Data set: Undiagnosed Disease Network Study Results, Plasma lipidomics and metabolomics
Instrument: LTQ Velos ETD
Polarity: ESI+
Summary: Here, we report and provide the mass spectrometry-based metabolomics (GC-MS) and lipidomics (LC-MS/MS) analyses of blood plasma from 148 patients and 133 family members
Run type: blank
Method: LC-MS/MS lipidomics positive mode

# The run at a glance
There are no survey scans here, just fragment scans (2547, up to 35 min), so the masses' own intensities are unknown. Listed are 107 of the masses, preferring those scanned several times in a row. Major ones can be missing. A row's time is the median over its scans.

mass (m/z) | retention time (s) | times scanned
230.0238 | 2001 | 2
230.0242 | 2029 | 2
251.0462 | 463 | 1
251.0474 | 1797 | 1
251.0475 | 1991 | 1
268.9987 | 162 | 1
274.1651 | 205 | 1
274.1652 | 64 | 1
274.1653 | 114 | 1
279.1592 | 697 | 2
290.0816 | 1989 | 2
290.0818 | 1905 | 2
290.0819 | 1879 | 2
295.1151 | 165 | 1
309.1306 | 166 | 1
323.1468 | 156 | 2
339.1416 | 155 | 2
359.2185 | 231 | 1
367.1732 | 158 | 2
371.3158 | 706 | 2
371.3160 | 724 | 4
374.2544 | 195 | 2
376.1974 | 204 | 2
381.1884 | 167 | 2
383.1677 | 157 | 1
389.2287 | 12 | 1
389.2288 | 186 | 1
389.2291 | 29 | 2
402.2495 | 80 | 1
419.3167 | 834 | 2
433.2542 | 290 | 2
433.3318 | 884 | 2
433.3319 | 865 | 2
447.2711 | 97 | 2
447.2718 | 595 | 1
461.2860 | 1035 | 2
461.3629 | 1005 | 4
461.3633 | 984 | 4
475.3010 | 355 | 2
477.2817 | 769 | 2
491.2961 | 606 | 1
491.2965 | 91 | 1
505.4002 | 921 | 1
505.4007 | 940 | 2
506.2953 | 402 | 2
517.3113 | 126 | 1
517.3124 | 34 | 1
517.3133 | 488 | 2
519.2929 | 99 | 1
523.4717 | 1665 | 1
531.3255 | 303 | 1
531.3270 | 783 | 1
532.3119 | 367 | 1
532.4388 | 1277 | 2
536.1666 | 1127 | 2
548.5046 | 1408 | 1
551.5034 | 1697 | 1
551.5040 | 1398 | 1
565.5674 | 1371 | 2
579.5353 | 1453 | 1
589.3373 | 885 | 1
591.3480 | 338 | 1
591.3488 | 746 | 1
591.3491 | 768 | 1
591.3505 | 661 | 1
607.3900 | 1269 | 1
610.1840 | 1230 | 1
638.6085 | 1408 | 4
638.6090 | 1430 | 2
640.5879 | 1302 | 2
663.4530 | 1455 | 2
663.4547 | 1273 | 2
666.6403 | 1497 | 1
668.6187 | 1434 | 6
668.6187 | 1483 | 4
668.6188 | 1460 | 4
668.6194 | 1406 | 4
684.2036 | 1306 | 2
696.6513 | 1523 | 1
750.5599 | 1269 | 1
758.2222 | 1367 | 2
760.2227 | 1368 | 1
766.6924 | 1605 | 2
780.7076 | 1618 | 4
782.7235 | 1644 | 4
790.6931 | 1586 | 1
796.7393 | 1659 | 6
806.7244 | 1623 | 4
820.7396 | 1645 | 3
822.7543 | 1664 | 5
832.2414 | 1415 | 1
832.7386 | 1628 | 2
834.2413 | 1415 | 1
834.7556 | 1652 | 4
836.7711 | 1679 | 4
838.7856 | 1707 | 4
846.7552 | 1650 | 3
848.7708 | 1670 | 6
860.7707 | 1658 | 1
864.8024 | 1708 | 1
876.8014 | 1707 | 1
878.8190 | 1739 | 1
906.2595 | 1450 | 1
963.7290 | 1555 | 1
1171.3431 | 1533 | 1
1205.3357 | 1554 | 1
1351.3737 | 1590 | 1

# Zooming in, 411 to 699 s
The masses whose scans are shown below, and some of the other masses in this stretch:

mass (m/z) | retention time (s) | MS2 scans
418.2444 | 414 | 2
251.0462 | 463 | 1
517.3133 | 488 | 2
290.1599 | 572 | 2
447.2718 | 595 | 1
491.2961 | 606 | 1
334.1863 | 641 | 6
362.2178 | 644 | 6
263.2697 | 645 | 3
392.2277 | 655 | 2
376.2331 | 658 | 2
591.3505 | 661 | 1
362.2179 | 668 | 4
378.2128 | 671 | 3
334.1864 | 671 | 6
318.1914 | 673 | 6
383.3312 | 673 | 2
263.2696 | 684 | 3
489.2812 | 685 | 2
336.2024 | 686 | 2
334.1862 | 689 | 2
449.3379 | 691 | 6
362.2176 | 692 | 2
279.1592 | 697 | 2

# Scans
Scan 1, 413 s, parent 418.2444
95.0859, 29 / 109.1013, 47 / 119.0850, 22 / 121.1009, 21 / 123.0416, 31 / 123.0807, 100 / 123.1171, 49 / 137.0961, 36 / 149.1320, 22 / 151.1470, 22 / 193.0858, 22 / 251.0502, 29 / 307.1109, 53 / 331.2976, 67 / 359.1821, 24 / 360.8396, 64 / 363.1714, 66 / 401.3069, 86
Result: Best ion formula, uncertain: C20H36NO8+. This scan alone may not settle the call.

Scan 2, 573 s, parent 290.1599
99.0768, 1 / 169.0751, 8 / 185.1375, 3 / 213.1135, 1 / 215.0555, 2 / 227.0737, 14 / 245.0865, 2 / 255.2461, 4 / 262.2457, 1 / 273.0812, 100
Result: Composition C13H24NO6+; not identified further. This scan alone may not settle the call. Much of the strong signal is not assigned to this ion.

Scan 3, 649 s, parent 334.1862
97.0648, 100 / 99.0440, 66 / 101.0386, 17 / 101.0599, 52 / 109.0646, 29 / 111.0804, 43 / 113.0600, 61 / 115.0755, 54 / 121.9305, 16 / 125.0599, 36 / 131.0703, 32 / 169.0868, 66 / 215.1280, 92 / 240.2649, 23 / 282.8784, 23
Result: Best ion formula, uncertain: C15H28NO7+. This spectrum alone may not be enough to confirm it.
Peak formulas, by exact mass:
- 215.1280 C11H19O4+
- 169.0868 C9H13O3+
- 131.0703 C6H11O3+
- 125.0599 C7H9O2+
- 115.0755 C6H11O2+
- 113.0600 C6H9O2+
- 111.0804 C7H11O+
- 109.0646 C7H9O+
- 101.0599 C5H9O2+
- 101.0386 C8H5+
- 99.0440 C5H7O2+
- 97.0648 C6H9O+

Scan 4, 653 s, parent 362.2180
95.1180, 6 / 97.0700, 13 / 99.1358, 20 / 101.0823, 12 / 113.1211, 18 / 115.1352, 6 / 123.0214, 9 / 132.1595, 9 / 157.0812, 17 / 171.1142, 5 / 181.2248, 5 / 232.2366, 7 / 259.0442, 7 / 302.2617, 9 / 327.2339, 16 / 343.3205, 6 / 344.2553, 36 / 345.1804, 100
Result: Composition C17H32NO7+; not identified further. This scan alone may not settle the call.

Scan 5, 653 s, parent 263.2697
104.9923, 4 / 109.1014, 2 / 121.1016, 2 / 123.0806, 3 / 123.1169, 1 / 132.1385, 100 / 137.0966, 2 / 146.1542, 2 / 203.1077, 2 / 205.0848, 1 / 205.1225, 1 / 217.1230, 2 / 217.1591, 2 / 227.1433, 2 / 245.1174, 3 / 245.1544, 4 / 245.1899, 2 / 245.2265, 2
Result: Best ion formula, uncertain: C14H35N2O2+.
Peak formulas, by exact mass:
- 132.1385 C7H18NO+

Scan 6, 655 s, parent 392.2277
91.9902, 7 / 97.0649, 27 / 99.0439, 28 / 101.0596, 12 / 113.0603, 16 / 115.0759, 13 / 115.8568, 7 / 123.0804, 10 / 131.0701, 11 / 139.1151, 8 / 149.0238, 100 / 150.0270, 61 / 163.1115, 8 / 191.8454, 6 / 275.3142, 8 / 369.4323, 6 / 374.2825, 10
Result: Fragments with one fitting formula: 163.1115 C11H15O+, 131.0701 C6H11O3+, 123.0804 C8H11O+, 115.0759 C6H11O2+, 113.0603 C6H9O2+, 101.0596 C5H9O2+, 99.0439 C5H7O2+, 97.0649 C6H9O+. Formula: undetermined. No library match.

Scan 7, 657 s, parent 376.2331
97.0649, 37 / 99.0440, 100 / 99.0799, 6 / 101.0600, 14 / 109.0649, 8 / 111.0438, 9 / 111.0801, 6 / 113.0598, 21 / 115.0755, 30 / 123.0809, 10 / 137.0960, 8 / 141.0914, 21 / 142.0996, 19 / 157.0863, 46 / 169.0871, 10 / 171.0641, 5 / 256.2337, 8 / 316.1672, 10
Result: Tentative formulas, best first: C18H34NO7+ 0.71. Assuming C18H34NO7+: peaks explained: 157.0863 C8H13O3+, 141.0914 C8H13O2+, 137.0960 C9H13O+, 123.0809 C8H11O+, 115.0755 C6H11O2+, 113.0598 C6H9O2+, 111.0801 C7H11O+, 111.0438 C6H7O2+, 109.0649 C7H9O+, 101.0600 C5H9O2+, 99.0799 C6H11O+, 99.0440 C5H7O2+, 97.0649 C6H9O+. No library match.

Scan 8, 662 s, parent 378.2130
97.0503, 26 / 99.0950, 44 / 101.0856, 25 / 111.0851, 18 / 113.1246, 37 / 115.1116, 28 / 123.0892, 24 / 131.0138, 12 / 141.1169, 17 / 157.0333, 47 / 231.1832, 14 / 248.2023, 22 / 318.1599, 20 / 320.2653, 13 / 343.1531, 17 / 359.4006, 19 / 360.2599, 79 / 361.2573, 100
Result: Fragments with one fitting formula: 115.1116 C7H15O+. Formula: undetermined. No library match.

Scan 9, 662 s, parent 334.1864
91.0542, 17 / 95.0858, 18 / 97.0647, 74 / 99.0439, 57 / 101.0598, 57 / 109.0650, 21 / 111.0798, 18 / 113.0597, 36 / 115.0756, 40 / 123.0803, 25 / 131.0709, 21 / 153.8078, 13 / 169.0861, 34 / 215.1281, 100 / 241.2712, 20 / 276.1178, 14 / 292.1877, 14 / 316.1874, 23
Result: Best ion formula, uncertain: C15H28NO7+. This spectrum alone may not be enough to confirm it.
Peak formulas, by exact mass:
- 215.1281 C11H19O4+
- 169.0861 C9H13O3+
- 131.0709 C6H11O3+
- 123.0803 C8H11O+
- 115.0756 C6H11O2+
- 113.0597 C6H9O2+
- 111.0798 C7H11O+
- 109.0650 C7H9O+
- 101.0598 C5H9O2+
- 99.0439 C5H7O2+
- 97.0647 C6H9O+
- 95.0858 C7H11+
- 91.0542 C7H7+

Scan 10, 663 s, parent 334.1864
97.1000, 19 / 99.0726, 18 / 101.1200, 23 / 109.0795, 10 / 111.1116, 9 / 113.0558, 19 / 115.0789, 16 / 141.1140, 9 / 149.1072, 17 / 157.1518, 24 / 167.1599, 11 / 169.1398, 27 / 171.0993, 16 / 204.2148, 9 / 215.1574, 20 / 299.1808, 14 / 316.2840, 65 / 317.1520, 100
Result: Fragments with one fitting formula: 149.1072 C9H13N2+, 141.1140 C6H13N4+. Formula: undetermined. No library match.

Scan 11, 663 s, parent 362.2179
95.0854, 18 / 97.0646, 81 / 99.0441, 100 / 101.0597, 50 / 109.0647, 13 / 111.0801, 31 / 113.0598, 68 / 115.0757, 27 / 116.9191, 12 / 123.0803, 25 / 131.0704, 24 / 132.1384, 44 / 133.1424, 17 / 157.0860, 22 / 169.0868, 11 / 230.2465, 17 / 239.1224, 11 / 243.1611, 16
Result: Composition C17H32NO7+; not identified further. This scan alone may not settle the call.
Peak formulas, by exact mass:
- 243.1611 C16H21NO+•
- 169.0868 C9H13O3+
- 157.0860 C8H13O3+
- 131.0704 C6H11O3+
- 123.0803 C8H11O+
- 115.0757 C6H11O2+
- 113.0598 C6H9O2+
- 111.0801 C7H11O+
- 109.0647 C7H9O+
- 101.0597 C5H9O2+
- 99.0441 C5H7O2+
- 97.0646 C6H9O+
- 95.0854 C7H11+

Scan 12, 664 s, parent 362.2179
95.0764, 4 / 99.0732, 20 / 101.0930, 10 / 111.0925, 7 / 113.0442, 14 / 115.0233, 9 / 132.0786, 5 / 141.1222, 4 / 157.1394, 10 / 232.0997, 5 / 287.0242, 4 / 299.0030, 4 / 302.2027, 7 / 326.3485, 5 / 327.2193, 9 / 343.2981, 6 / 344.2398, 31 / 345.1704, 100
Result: Composition C17H32NO7+; not identified further. This scan alone may not settle the call.

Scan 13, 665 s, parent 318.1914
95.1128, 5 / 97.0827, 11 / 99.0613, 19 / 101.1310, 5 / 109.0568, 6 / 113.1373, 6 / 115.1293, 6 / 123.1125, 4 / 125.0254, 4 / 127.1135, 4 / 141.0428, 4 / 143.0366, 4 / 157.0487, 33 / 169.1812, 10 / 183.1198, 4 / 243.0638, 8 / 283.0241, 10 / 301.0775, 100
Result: Composition C15H28NO6+; not identified further. This scan alone may not settle the call. Much of the strong signal is not assigned to this ion.

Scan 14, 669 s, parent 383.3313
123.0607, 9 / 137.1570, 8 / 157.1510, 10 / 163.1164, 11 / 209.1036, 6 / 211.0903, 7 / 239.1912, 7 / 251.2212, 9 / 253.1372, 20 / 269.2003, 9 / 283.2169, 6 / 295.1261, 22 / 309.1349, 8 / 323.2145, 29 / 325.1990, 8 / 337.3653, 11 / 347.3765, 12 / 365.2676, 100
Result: Best ion formula, uncertain: C27H43O+. This scan alone may not settle the call.

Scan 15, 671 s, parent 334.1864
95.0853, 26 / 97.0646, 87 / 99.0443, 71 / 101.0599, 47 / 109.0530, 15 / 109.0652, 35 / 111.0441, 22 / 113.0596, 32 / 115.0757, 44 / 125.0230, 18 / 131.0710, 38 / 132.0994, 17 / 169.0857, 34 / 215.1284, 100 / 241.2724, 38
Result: Best ion formula, uncertain: C15H28NO7+. This spectrum alone may not be enough to confirm it.
Peak formulas, by exact mass:
- 215.1284 C11H19O4+
- 169.0857 C9H13O3+
- 131.0710 C6H11O3+
- 125.0230 C6H5O3+
- 115.0757 C6H11O2+
- 113.0596 C6H9O2+
- 111.0441 C6H7O2+
- 109.0652 C7H9O+
- 101.0599 C5H9O2+
- 99.0443 C5H7O2+
- 97.0646 C6H9O+
- 95.0853 C7H11+

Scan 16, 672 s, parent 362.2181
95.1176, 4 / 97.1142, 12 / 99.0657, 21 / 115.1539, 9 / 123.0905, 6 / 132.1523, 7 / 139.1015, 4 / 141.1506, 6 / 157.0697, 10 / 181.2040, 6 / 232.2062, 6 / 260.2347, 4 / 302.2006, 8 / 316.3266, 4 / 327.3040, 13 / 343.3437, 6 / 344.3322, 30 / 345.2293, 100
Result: Best ion formula, uncertain: C17H32NO7+. This scan alone may not settle the call.

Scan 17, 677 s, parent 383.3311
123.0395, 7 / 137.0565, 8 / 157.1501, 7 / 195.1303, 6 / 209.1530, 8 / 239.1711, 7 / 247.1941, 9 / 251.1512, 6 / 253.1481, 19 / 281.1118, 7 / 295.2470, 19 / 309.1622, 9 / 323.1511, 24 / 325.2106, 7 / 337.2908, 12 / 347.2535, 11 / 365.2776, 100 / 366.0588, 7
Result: Best ion formula, uncertain: C27H43O+. This ion alone may not settle the call.

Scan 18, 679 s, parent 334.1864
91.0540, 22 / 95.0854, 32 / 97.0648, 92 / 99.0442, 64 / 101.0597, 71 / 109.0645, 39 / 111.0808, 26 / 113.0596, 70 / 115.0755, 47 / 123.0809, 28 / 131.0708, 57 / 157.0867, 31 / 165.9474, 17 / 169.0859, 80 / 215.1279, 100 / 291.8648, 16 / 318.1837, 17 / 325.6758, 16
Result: Best ion formula, uncertain: C15H28NO7+. This spectrum alone may not be enough to confirm it.
Peak formulas, by exact mass:
- 215.1279 C11H19O4+
- 169.0859 C9H13O3+
- 157.0867 C8H13O3+
- 131.0708 C6H11O3+
- 123.0809 C8H11O+
- 115.0755 C6H11O2+
- 113.0596 C6H9O2+
- 111.0808 C7H11O+
- 109.0645 C7H9O+
- 101.0597 C5H9O2+
- 99.0442 C5H7O2+
- 97.0648 C6H9O+
- 95.0854 C7H11+
- 91.0540 C7H7+

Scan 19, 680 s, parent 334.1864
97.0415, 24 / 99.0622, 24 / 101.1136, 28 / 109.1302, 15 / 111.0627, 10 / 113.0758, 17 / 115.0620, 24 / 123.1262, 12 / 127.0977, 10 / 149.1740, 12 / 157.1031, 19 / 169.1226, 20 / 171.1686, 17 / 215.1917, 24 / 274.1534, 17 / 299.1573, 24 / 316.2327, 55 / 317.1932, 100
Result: Fragments with one fitting formula: 169.1226 C10H17O2+, 127.0977 C5H11N4+. Formula: undetermined. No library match.

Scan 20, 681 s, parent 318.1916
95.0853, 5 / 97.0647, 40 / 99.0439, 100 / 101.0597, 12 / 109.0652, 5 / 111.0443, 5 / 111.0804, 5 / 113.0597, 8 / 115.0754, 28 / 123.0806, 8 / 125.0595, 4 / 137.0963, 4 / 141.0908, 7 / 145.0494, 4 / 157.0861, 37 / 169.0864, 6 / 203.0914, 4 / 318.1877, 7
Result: C15H28NO6+; most likely C15H24O6 as [M+NH4]+. No structure assigned.
Structure candidates for C15H24O6 [M+NH4]+, most likely first:
- CC=COC1C(C2COC(C)(C)O2)OC2OC(C)(C)OC21 (0.11)
- not listed (0.89)
Peak formulas, by exact mass:
- 318.1877 C15H28NO6+ (precursor)
- 203.0914 C9H15O5+
- 169.0864 C9H13O3+
- 157.0861 C8H13O3+
- 141.0908 C8H13O2+
- 125.0595 C7H9O2+
- 123.0806 C8H11O+
- 115.0754 C6H11O2+
- 113.0597 C6H9O2+
- 111.0804 C7H11O+
- 111.0443 C6H7O2+
- 109.0652 C7H9O+
- 101.0597 C5H9O2+
- 99.0439 C5H7O2+
- 97.0647 C6H9O+
- 95.0853 C7H11+

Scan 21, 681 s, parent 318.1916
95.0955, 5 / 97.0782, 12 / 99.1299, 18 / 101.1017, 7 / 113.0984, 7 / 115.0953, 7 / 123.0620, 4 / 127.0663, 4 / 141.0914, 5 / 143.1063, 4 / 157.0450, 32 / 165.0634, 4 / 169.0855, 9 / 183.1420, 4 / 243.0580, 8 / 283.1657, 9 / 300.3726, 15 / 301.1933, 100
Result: Composition C15H28NO6+; not identified further. This scan alone may not settle the call. Much of the strong signal is not assigned to this ion.

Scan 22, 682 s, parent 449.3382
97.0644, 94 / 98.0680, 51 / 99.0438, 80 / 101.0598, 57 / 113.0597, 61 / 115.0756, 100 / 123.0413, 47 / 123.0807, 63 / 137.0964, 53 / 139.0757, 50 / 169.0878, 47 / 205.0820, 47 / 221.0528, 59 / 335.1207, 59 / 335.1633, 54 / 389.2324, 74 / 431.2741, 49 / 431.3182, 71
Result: Best ion formula, uncertain: C26H45N2O4+. This scan alone may not settle the call.

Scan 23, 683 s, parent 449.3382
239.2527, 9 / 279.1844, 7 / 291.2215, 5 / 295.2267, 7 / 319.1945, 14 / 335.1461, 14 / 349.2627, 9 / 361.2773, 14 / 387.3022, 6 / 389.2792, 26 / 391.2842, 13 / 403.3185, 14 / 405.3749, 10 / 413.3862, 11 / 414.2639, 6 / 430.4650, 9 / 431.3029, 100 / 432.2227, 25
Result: Tentative formulas, best first: C26H45N2O4+ 0.25. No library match.

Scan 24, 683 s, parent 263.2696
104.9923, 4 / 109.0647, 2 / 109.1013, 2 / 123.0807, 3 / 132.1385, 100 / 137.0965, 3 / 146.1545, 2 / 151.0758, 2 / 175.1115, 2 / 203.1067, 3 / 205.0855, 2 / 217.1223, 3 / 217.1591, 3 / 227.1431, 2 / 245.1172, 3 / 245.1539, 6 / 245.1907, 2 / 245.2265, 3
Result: Best ion formula, uncertain: C14H35N2O2+.
Peak formulas, by exact mass:
- 132.1385 C7H18NO+

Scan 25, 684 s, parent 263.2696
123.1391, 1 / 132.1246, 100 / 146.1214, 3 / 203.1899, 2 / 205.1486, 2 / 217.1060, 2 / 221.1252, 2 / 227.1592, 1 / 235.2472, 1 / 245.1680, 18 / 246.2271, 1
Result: Best ion formula, uncertain: C14H35N2O2+. This scan alone may not settle the call.

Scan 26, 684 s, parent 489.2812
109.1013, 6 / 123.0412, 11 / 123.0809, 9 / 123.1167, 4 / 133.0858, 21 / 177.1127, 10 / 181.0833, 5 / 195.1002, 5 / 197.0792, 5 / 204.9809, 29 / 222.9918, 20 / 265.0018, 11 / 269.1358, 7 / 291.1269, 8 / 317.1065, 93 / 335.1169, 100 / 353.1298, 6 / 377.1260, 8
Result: Fragments with one fitting formula: 133.0858 C6H13O3+, 123.0809 C8H11O+, 109.1013 C8H13+. Possible markers: 133.0858 (polyethylene glycol unit). Formula: undetermined. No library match.

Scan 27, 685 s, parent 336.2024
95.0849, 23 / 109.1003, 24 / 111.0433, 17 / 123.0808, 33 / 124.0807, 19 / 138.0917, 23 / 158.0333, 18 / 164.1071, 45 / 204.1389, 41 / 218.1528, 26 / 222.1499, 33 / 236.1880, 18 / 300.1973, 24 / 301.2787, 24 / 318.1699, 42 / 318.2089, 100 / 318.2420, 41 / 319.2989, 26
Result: Best ion formula, uncertain: C15H30NO7+. This ion alone may not settle the call.

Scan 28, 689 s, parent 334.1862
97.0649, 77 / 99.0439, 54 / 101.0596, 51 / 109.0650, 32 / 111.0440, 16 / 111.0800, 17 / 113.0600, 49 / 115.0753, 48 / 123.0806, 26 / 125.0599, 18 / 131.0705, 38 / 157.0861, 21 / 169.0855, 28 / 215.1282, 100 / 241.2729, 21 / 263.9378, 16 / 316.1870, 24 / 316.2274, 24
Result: Best ion formula, uncertain: C15H28NO7+. This spectrum alone may not be enough to confirm it.
Peak formulas, by exact mass:
- 215.1282 C11H19O4+
- 169.0855 C9H13O3+
- 157.0861 C8H13O3+
- 131.0705 C6H11O3+
- 125.0599 C7H9O2+
- 123.0806 C8H11O+
- 115.0753 C6H11O2+
- 113.0600 C6H9O2+
- 111.0800 C7H11O+
- 111.0440 C6H7O2+
- 109.0650 C7H9O+
- 101.0596 C5H9O2+
- 99.0439 C5H7O2+
- 97.0649 C6H9O+

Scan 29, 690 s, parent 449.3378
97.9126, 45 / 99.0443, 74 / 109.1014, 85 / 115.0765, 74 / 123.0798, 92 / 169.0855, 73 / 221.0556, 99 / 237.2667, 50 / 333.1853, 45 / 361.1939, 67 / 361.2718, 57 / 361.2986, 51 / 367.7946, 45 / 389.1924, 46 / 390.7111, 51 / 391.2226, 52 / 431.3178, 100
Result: Best ion formula, uncertain: C26H45N2O4+. This scan alone may not settle the call.

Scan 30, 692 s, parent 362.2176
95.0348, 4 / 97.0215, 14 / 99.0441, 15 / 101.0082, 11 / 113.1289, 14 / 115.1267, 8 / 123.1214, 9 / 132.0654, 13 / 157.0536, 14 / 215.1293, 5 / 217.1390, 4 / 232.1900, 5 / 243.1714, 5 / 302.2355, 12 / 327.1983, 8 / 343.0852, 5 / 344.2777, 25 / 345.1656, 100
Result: Composition C17H32NO7+; not identified further. This scan alone may not settle the call.

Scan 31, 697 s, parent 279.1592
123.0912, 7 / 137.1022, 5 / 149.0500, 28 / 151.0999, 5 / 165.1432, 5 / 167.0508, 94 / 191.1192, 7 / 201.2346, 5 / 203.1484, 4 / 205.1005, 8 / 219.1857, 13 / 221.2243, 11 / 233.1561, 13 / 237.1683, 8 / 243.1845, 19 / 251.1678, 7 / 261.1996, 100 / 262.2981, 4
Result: Composition C16H23O4+; not identified further. This scan alone may not settle the call. Much of the strong signal is not assigned to this ion.

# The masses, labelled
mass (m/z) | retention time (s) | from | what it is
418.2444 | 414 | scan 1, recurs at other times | tentatively C20H36NO8+ (perhaps background, or a peak's tail)
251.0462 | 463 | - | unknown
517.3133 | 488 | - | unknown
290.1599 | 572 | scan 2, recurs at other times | probably C13H24NO6+ (the spectrum may be mixed) (perhaps background, or a peak's tail)
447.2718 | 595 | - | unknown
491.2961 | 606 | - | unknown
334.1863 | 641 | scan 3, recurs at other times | tentatively C15H28NO7+ (perhaps background, or a peak's tail)
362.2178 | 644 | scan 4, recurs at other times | probably C17H32NO7+ (perhaps background, or a peak's tail)
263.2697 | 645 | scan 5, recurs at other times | tentatively C14H35N2O2+ (perhaps background, or a peak's tail)
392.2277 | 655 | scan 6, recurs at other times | unknown (perhaps background, or a peak's tail)
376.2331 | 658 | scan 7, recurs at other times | unknown (perhaps background, or a peak's tail)
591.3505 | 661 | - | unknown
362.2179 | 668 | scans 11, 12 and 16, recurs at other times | probably C17H32NO7+ (perhaps background, or a peak's tail)
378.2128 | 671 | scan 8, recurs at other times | unknown (perhaps background, or a peak's tail)
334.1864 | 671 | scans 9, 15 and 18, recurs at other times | tentatively C15H28NO7+ (perhaps background, or a peak's tail)
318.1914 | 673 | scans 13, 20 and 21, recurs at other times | probably C15H24O6 [M+NH4]+ (perhaps background, or a peak's tail)
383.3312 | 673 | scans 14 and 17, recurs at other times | tentatively C27H43O+ (perhaps background, or a peak's tail)
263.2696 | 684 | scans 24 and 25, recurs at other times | tentatively C14H35N2O2+ (perhaps background, or a peak's tail)
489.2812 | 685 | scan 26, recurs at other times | unknown (perhaps background, or a peak's tail)
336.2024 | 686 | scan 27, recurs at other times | tentatively C15H30NO7+ (perhaps background, or a peak's tail)
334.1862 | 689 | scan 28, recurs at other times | tentatively C15H28NO7+ (perhaps background, or a peak's tail)
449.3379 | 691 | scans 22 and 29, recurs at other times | tentatively C26H45N2O4+ (perhaps background, or a peak's tail)
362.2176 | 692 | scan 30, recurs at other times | probably C17H32NO7+ (perhaps background, or a peak's tail)
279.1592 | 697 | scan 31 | probably C16H23O4+ (the spectrum may be mixed)